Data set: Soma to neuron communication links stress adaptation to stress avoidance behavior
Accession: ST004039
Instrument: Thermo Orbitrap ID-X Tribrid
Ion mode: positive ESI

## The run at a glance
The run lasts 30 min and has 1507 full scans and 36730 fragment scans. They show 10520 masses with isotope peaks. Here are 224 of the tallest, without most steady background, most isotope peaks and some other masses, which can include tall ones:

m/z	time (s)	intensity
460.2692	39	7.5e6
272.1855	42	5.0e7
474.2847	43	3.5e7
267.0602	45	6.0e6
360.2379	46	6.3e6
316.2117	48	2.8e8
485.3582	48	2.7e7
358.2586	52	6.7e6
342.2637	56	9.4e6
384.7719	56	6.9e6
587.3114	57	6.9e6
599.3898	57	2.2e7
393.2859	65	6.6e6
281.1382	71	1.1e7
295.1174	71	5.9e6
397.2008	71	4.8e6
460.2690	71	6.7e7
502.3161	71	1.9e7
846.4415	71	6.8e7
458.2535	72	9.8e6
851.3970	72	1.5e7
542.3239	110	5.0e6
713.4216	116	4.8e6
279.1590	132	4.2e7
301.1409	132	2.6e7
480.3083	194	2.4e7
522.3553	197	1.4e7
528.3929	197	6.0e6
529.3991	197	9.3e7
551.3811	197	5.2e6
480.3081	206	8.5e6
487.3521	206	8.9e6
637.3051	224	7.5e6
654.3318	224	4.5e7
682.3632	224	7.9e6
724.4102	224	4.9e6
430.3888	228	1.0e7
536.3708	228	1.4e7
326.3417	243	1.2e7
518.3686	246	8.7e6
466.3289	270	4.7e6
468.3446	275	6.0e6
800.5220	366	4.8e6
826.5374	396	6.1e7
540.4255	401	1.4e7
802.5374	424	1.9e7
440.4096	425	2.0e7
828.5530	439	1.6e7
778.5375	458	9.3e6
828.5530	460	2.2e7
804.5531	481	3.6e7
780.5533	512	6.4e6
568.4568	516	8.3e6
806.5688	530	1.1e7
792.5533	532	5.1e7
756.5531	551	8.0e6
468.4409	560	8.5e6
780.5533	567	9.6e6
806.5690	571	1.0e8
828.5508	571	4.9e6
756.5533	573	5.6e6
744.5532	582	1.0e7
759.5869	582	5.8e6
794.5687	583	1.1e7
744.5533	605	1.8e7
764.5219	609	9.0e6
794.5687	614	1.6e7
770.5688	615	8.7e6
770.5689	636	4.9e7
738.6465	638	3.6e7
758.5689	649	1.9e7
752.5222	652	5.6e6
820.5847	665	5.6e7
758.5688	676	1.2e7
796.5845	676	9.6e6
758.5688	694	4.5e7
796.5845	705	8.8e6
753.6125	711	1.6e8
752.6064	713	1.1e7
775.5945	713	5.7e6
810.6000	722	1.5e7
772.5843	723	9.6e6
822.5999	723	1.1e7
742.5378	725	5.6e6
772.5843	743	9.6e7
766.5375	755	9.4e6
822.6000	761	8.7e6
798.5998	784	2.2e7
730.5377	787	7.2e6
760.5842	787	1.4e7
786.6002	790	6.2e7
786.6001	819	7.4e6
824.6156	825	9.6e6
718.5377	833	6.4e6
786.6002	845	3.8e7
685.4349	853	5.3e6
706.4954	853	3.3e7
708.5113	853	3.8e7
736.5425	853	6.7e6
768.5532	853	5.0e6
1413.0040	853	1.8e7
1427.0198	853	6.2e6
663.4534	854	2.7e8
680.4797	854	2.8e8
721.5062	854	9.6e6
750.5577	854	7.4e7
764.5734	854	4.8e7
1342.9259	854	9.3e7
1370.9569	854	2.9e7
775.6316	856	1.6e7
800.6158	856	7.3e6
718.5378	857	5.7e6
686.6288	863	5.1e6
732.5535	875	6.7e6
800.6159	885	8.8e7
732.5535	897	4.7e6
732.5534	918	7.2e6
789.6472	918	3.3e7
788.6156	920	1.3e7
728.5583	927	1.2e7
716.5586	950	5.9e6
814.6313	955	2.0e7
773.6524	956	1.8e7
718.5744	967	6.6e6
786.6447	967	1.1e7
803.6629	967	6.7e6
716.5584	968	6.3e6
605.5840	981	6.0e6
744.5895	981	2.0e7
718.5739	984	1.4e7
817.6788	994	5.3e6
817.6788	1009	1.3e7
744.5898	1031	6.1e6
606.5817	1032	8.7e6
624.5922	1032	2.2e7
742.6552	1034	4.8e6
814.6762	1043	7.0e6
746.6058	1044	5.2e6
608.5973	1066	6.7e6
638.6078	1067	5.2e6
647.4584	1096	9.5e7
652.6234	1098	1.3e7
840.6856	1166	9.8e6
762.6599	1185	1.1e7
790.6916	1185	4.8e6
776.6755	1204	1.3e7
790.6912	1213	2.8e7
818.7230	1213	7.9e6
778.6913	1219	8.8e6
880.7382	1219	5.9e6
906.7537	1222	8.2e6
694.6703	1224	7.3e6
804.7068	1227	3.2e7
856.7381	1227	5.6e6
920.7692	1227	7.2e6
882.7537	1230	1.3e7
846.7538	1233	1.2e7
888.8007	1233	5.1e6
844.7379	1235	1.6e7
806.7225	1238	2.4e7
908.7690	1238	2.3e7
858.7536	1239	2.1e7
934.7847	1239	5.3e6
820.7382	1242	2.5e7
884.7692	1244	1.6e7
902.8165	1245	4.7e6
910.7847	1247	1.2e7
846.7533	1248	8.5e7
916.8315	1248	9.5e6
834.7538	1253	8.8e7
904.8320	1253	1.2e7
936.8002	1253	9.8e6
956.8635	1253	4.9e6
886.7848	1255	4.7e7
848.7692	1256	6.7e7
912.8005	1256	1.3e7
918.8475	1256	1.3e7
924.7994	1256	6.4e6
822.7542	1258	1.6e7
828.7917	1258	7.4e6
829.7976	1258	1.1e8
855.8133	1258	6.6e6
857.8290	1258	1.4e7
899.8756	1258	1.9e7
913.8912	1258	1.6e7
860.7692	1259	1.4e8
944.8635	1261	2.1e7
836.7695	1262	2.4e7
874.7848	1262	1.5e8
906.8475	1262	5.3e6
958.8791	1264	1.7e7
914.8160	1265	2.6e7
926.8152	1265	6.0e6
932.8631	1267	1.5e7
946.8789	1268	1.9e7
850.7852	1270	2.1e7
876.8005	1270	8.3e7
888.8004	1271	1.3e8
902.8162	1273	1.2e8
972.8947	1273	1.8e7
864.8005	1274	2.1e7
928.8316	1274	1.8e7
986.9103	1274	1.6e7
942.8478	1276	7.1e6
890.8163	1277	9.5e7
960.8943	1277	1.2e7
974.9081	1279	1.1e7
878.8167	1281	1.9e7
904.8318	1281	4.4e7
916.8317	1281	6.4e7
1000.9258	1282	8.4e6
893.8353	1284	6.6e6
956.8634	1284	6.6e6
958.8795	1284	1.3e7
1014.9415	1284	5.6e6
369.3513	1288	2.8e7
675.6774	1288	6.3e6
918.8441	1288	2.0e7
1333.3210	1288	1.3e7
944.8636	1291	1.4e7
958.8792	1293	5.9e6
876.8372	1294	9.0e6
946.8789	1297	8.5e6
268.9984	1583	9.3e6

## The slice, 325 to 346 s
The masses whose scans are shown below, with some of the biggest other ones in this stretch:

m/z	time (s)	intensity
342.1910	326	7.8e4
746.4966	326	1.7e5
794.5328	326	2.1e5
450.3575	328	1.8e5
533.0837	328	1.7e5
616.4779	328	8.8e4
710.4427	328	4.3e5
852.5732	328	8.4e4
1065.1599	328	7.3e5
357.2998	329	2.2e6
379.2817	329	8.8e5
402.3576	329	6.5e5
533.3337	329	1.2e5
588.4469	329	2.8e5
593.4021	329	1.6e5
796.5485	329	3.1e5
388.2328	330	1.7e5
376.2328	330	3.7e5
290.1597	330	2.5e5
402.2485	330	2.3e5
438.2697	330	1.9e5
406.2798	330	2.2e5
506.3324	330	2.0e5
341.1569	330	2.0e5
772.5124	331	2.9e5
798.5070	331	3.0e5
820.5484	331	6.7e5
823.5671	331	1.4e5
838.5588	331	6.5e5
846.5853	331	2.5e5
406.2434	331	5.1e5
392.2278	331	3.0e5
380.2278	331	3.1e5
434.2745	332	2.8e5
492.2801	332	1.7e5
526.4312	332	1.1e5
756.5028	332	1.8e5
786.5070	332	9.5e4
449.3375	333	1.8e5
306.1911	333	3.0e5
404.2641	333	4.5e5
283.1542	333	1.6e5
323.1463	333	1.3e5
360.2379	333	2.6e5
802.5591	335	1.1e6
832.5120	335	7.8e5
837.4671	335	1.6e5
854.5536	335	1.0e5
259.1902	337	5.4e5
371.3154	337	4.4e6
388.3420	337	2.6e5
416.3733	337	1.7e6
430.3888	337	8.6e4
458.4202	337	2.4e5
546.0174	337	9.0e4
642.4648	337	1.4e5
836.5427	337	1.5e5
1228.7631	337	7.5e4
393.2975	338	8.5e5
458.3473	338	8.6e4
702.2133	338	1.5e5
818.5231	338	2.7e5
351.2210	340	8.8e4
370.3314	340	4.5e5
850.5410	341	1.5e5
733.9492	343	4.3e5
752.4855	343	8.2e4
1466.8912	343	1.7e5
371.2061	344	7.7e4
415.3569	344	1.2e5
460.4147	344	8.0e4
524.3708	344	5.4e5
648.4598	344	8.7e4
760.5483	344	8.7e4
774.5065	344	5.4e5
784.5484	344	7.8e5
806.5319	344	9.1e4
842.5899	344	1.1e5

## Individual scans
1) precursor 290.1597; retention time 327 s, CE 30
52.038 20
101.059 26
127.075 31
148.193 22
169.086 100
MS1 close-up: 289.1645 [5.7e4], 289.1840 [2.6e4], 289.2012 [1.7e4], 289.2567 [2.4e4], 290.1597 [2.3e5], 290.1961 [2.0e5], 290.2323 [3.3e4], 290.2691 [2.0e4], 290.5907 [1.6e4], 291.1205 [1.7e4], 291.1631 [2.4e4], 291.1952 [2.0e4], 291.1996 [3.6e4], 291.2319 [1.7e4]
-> Composition C13H24NO6+; not identified further.
Ranked candidates for C13H23NO6 [M+H]+:
- diethyl 2-[(2S)-4-methyl-1-nitropentan-2-yl]propanedioate, CCOC(=O)C(C(=O)OCC)C(CC(C)C)C[N+](=O)[O-], p=26%
- not listed, p=74%
Peaks:
- 169.086 = C9H13O3+ (C4H11NO3 lost)
- 127.075 = C7H11O2+ (C6H13NO4 lost)
- 101.059 = C5H9O2+ (C8H15NO4 lost)

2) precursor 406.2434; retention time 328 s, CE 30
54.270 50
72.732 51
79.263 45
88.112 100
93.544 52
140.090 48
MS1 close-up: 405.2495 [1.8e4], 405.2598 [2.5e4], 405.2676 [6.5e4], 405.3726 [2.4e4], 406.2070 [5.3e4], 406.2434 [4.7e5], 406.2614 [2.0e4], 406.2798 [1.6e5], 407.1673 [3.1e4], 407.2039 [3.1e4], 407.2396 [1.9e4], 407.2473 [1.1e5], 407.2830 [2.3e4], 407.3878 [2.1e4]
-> Tentative composition C19H36NO8+. A better scan would help confirm this. Some main peaks are unassigned, so the spectrum may be mixed.

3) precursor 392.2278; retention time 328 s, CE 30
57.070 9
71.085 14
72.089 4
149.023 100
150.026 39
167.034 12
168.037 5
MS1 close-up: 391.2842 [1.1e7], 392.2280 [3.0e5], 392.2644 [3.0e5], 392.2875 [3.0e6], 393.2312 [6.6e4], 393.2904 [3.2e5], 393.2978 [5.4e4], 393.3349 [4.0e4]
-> Tentative composition C18H34NO8+. Another ion of the same compound would help confirm this. The spectrum may be mixed.
Peaks:
- 167.034 = C8H7O4+
- 149.023 = C8H5O3+
- 71.085 = C5H11+
- 57.070 = C4H9+

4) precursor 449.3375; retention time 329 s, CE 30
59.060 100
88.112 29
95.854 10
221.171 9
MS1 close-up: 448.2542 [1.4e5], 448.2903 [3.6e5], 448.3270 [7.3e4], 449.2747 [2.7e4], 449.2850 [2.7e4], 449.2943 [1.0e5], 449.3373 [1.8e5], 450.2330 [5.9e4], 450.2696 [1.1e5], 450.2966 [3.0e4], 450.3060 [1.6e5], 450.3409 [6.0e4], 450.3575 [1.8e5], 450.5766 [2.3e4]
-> Tentative composition C26H45N2O4+. A better scan would help confirm this. The spectrum may be mixed.
Peaks:
- 88.112 = C5H14N+
- 59.060 = C2H7N2+

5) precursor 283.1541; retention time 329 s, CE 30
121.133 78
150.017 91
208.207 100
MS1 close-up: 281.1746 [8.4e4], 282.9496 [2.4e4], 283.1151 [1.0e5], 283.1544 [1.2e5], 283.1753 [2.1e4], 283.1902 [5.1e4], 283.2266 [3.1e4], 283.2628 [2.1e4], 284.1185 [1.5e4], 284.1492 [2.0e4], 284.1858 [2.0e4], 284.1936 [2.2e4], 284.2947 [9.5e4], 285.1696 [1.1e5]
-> Tentative composition C15H23O5+. Another ion of the same compound would help confirm this. Some main peaks are unassigned, so the spectrum may be mixed. The spectrum may be mixed.

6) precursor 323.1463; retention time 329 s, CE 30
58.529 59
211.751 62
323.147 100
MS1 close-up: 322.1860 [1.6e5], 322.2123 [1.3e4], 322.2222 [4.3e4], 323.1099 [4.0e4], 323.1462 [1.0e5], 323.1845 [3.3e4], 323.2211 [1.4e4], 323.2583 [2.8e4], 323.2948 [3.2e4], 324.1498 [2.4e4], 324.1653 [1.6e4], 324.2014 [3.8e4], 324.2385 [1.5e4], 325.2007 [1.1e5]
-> Tentative composition C15H24NaO6+. Another ion of the same compound would help confirm this. Some main peaks are unassigned, so the spectrum may be mixed. The spectrum may be mixed.

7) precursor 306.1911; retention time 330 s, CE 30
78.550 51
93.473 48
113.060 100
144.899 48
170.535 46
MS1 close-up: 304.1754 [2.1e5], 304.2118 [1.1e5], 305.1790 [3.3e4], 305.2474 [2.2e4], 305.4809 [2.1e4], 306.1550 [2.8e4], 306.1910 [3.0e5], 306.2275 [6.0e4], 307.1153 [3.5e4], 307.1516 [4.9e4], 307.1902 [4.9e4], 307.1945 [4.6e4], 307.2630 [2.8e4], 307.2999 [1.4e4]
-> Tentative composition C14H28NO6+. A better scan would help confirm this. Some main peaks are unassigned, so the spectrum may be mixed.

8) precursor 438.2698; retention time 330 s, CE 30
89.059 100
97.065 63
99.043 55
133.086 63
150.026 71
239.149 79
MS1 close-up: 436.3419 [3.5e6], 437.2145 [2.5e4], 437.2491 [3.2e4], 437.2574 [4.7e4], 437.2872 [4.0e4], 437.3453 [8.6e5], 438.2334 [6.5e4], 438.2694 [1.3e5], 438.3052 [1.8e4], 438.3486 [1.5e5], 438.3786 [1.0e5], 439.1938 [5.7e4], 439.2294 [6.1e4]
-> Tentative composition C20H40NO9+. Another ion of the same compound would help confirm this. The spectrum may be mixed.
Peaks:
- 239.149 = C10H23O6+ (C10H17NO3 lost)
- 133.086 = C6H13O3+
- 97.065 = C6H9O+
- 89.059 = C4H9O2+

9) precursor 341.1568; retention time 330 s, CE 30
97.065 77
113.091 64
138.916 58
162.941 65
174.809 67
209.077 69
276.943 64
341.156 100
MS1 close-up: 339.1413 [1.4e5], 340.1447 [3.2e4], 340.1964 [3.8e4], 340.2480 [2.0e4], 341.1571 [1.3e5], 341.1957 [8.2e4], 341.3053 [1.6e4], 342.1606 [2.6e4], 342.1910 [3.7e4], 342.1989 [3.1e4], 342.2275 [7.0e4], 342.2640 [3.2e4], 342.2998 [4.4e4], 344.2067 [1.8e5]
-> Tentative composition C15H26NaO7+. Another ion of the same compound would help confirm this. Some main peaks are unassigned, so the spectrum may be mixed.

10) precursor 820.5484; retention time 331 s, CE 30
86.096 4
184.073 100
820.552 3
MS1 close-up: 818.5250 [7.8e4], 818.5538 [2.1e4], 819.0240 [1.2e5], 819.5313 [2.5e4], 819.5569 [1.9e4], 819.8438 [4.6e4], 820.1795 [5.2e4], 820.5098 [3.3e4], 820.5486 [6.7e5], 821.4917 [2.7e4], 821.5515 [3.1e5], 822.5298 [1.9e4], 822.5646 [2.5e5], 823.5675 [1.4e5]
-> Likely the lipid PC 38:7;O (C46H78NO9P, [M+H]+).
Peaks:
- 820.552 = precursor
- 184.073 = C5H15NO4P+
- 86.096 = C5H12N+

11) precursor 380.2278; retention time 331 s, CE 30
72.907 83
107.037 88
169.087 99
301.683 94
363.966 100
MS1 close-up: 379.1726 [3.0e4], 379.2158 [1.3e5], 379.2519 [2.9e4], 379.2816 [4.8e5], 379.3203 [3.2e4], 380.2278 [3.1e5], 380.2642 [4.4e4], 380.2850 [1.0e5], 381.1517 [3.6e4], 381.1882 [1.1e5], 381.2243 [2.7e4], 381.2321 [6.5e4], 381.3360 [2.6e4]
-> Tentative composition C17H34NO8+. A better scan would help confirm this.

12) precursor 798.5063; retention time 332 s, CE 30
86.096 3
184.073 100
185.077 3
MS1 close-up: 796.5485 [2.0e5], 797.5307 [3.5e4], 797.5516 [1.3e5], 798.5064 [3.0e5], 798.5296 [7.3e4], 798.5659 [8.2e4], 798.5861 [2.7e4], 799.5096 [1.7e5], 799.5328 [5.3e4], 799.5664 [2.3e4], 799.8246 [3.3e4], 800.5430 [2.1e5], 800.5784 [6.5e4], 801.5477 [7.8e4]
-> phosphatidylcholine; PC 38:10; C46H72NO8P; [M+H]+.
Peaks:
- 184.073 = C5H15NO4P+

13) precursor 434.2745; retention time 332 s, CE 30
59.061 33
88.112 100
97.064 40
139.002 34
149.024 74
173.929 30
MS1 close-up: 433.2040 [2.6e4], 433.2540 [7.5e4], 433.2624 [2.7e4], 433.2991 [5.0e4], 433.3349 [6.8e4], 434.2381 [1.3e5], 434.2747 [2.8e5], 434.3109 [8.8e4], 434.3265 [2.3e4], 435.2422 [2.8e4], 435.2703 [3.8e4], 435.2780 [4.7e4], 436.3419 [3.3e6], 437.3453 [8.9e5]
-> Tentative composition C21H40NO8+. A better scan would help confirm this.
Peaks:
- 149.024 = C8H5O3+
- 97.064 = C6H9O+
- 88.112 = C5H14N+

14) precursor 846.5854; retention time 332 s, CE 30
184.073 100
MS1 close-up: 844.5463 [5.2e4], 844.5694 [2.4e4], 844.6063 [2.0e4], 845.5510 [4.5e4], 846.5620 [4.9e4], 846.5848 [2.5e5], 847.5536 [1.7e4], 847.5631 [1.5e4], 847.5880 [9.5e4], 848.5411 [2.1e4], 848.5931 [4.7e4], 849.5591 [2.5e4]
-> Tentative composition C45H85NO11P+. A better scan would help confirm this.
Peaks:
- 184.073 = C5H15NO4P+

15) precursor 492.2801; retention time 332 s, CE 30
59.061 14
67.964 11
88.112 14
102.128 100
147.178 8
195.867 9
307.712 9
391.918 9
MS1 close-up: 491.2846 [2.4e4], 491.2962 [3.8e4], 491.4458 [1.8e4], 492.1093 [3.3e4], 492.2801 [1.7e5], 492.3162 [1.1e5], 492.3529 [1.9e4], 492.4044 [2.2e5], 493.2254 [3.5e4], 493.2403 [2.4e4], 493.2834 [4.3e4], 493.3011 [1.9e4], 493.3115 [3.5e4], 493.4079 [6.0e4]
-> Small ions: 102.128 C6H16N+, 88.112 C5H14N+, 59.061 C2H7N2+. No confident formula. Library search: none. The spectrum may be mixed.

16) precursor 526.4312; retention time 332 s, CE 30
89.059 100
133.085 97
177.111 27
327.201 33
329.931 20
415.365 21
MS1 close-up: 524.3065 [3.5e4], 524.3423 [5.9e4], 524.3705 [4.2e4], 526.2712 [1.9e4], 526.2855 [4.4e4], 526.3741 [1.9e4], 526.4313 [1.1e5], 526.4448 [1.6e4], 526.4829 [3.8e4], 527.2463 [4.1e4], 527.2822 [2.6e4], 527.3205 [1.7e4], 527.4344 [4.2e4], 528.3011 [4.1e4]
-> Composition C27H60NO8+; not identified further. Likely class: Organooxygen compounds.
Peaks:
- 327.201 = C14H31O8+ (C13H29N lost)

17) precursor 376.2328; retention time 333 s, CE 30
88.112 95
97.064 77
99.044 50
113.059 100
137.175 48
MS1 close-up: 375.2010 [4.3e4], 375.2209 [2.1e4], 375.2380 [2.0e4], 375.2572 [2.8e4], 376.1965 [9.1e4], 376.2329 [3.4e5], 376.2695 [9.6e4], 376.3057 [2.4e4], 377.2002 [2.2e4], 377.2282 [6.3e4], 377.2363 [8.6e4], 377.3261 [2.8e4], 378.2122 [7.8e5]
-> Tentative composition C18H34NO7+.
Peaks:
- 113.059 = C6H9O2+
- 99.044 = C5H7O2+
- 97.064 = C6H9O+
- 88.112 = C5H14N+

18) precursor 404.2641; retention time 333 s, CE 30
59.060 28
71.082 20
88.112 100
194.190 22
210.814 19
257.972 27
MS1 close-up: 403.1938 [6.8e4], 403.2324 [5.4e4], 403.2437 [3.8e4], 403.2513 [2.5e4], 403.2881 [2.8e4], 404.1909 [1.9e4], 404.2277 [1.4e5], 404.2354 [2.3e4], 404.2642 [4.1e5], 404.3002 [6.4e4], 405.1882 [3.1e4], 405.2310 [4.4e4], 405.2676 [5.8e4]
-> Tentative composition C20H38NO7+. A better scan would help confirm this.
Peaks:
- 194.190 = C13H24N+
- 88.112 = C5H14N+

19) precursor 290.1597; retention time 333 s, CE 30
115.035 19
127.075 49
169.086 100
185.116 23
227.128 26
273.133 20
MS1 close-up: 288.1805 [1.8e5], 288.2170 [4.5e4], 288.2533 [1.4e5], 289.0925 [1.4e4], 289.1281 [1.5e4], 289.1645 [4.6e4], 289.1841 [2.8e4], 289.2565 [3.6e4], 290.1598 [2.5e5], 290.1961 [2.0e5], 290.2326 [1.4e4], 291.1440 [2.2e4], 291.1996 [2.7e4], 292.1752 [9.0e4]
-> Likely formula C13H20O6 ([M+NH4]+, ion C13H24NO6+).
Peaks:
- 273.133 = C13H21O6+ (NH3 lost)
- 227.128 = C12H19O4+ (CH5NO2 lost)
- 185.116 = C10H17O3+ (C3H7NO3 lost)
- 169.086 = C9H13O3+ (C4H11NO3 lost)
- 127.075 = C7H11O2+ (C6H13NO4 lost)

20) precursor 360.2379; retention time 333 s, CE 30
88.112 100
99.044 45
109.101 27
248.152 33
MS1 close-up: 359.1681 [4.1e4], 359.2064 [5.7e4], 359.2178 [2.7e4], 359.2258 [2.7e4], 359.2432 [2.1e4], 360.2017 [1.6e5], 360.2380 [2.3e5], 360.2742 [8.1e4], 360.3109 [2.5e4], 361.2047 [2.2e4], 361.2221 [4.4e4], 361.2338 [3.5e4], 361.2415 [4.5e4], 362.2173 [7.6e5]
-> Composition C18H34NO6+; not identified further. Another ion of the same compound would help confirm this.
Peaks:
- 109.101 = C8H13+
- 99.044 = C5H7O2+
- 88.112 = C5H14N+

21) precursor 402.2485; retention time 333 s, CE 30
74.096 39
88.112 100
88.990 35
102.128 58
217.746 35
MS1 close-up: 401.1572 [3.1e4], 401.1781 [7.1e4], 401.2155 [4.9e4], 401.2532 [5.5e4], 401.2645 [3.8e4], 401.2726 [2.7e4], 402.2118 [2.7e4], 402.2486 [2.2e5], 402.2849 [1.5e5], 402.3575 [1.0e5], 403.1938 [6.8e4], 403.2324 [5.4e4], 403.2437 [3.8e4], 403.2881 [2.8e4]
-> Tentative composition C20H36NO7+. A better scan would help confirm this. The spectrum may be mixed.
Peaks:
- 102.128 = C6H16N+
- 88.112 = C5H14N+
- 74.096 = C4H12N+

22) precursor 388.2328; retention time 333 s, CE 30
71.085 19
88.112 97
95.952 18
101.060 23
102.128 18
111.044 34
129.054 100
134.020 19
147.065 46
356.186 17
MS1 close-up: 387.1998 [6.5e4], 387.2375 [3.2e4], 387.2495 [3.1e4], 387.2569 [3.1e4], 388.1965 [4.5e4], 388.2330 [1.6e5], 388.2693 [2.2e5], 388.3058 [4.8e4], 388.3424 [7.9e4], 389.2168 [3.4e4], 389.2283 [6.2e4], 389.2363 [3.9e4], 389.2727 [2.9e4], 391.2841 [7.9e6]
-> Tentative composition C19H34NO7+. The spectrum may be mixed.
Peaks:
- 147.065 = C6H11O4+
- 129.054 = C6H9O3+
- 111.044 = C6H7O2+
- 102.128 = C6H16N+
- 101.060 = C5H9O2+
- 88.112 = C5H14N+
- 71.085 = C5H11+

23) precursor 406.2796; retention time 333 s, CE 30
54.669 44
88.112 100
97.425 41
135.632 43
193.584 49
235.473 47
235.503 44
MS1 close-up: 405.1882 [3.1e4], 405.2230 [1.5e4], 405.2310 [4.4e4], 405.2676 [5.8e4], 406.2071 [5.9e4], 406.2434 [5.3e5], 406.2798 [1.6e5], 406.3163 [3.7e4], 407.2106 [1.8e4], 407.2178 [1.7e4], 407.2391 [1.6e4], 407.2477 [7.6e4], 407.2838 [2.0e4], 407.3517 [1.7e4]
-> Tentative composition C20H40NO7+. Another ion of the same compound would help confirm this. Some main peaks are unassigned, so the spectrum may be mixed. The spectrum may be mixed.

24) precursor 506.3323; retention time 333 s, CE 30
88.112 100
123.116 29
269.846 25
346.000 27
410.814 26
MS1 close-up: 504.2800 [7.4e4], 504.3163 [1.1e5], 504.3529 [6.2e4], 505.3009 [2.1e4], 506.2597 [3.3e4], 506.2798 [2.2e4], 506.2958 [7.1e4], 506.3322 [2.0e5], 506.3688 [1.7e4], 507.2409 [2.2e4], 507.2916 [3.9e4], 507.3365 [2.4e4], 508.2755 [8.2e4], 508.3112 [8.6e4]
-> Small ions: 123.116 C9H15+, 88.112 C5H14N+. Candidate ion formulas, none certain: C25H48NO9+, score 0.47. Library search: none.

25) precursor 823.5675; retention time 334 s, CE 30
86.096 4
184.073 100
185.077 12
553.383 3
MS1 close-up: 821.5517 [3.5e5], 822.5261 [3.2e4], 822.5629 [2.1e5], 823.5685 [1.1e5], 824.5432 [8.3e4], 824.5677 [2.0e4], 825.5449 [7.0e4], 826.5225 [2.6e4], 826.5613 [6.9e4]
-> Likely the lipid PC 38:6;O (C46H80NO9P, [M+H]+). What was isolated is the M+1 isotope of that ion.

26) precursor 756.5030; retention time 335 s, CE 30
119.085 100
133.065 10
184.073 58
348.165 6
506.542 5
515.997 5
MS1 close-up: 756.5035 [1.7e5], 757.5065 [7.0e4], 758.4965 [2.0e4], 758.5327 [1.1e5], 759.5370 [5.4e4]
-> Small ions: 119.085 C9H11+. Candidate ion formulas, none certain: C37H75NO12P+, score 0.37. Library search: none.

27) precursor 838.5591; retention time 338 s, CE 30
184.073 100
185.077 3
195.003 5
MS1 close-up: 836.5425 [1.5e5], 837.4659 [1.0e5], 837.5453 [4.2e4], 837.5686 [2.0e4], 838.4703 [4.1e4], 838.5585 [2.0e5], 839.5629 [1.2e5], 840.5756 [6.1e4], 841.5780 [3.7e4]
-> Composition C46H81NO10P+; not identified further. Likely class: Glycerophospholipids.
Peaks:
- 184.073 = C5H15NO4P+

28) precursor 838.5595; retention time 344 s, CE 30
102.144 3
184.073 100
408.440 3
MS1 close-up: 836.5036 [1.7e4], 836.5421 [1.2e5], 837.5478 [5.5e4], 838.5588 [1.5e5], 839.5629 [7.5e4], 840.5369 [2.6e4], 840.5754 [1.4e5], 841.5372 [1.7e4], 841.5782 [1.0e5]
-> Tentative composition C46H81NO10P+.
Peaks:
- 184.073 = C5H15NO4P+

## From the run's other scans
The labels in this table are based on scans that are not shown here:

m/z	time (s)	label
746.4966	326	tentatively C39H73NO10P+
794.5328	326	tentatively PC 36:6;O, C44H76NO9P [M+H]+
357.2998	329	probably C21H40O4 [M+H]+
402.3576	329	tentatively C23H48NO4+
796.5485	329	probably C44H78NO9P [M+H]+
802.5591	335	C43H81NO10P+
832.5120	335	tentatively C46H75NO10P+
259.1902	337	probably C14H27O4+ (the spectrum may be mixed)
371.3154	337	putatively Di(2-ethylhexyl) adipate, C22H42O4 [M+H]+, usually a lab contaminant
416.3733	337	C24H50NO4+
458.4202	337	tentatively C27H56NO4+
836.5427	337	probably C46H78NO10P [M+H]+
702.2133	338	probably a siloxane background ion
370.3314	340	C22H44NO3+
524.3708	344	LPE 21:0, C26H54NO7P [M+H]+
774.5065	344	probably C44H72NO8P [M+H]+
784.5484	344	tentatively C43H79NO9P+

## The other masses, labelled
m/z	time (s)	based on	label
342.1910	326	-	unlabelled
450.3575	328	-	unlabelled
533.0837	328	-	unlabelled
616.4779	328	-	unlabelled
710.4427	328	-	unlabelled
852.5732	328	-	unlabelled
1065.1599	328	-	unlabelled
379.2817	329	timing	probably [M+Na]+ of the molecule that gives 357.2998 (C21H40O4)
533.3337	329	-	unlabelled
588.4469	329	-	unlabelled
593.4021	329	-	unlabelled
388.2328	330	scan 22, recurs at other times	tentatively C19H34NO7+ (the spectrum may be mixed) (perhaps background, or a peak's tail)
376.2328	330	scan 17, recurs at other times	tentatively C18H34NO7+ (perhaps background, or a peak's tail)
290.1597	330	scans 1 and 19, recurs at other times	probably C13H20O6 [M+NH4]+ (perhaps background, or a peak's tail)
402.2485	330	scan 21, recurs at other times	tentatively C20H36NO7+ (the spectrum may be mixed) (perhaps background, or a peak's tail)
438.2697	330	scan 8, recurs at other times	tentatively C20H40NO9+ (the spectrum may be mixed) (perhaps background, or a peak's tail)
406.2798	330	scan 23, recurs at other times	tentatively C20H40NO7+ (the spectrum may be mixed) (perhaps background, or a peak's tail)
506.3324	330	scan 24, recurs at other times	unlabelled (perhaps background, or a peak's tail)
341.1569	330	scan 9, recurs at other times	tentatively C15H26NaO7+ (the spectrum may be mixed) (perhaps background, or a peak's tail)
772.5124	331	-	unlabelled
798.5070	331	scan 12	PC 38:10, C46H72NO8P [M+H]+
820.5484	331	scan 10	likely PC 38:7;O, C46H78NO9P [M+H]+
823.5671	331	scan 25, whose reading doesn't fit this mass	unlabelled
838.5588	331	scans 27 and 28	C46H81NO10P+
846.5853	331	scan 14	tentatively C45H85NO11P+
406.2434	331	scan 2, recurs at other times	tentatively C19H36NO8+ (the spectrum may be mixed) (perhaps background, or a peak's tail)
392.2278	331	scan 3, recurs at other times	tentatively C18H34NO8+ (the spectrum may be mixed) (perhaps background, or a peak's tail)
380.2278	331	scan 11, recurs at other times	tentatively C17H34NO8+ (perhaps background, or a peak's tail)
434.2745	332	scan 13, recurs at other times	tentatively C21H40NO8+ (perhaps background, or a peak's tail)
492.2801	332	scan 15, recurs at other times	unlabelled (perhaps background, or a peak's tail)
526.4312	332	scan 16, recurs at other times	C27H60NO8+ (perhaps background, or a peak's tail)
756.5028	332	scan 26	unlabelled
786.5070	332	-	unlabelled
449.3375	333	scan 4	tentatively C26H45N2O4+ (the spectrum may be mixed)
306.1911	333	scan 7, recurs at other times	tentatively C14H28NO6+ (the spectrum may be mixed) (perhaps background, or a peak's tail)
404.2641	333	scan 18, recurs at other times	tentatively C20H38NO7+ (perhaps background, or a peak's tail)
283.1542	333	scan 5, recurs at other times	tentatively C15H23O5+ (the spectrum may be mixed) (perhaps background, or a peak's tail)
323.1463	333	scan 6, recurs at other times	tentatively C15H24NaO6+ (the spectrum may be mixed) (perhaps background, or a peak's tail)
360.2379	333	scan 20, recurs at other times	probably C18H34NO6+ (perhaps background, or a peak's tail)
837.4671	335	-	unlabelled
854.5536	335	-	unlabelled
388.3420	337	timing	probably [M+NH4]+ of the molecule that gives 371.3154 (putatively Di(2-ethylhexyl) adipate), usually a lab contaminant
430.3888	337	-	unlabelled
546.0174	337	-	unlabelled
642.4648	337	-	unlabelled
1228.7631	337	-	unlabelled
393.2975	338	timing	probably [M+Na]+ of the molecule that gives 371.3154 (putatively Di(2-ethylhexyl) adipate), usually a lab contaminant
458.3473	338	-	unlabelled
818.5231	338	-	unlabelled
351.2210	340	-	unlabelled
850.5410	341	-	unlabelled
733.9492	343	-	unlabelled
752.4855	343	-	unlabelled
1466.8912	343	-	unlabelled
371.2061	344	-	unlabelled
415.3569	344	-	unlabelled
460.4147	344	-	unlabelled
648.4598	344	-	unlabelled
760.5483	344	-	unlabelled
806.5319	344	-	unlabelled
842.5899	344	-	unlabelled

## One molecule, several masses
- At 329 s, 2 masses probably come from one molecule, C21H40O4: 357.2998 [M+H]+ and 379.2817 [M+Na]+.
- At 337 s, 3 masses probably come from one molecule, putatively Di(2-ethylhexyl) adipate (C22H42O4), usually a lab contaminant: 371.3154 [M+H]+, 393.2975 [M+Na]+ and 388.3420 [M+NH4]+.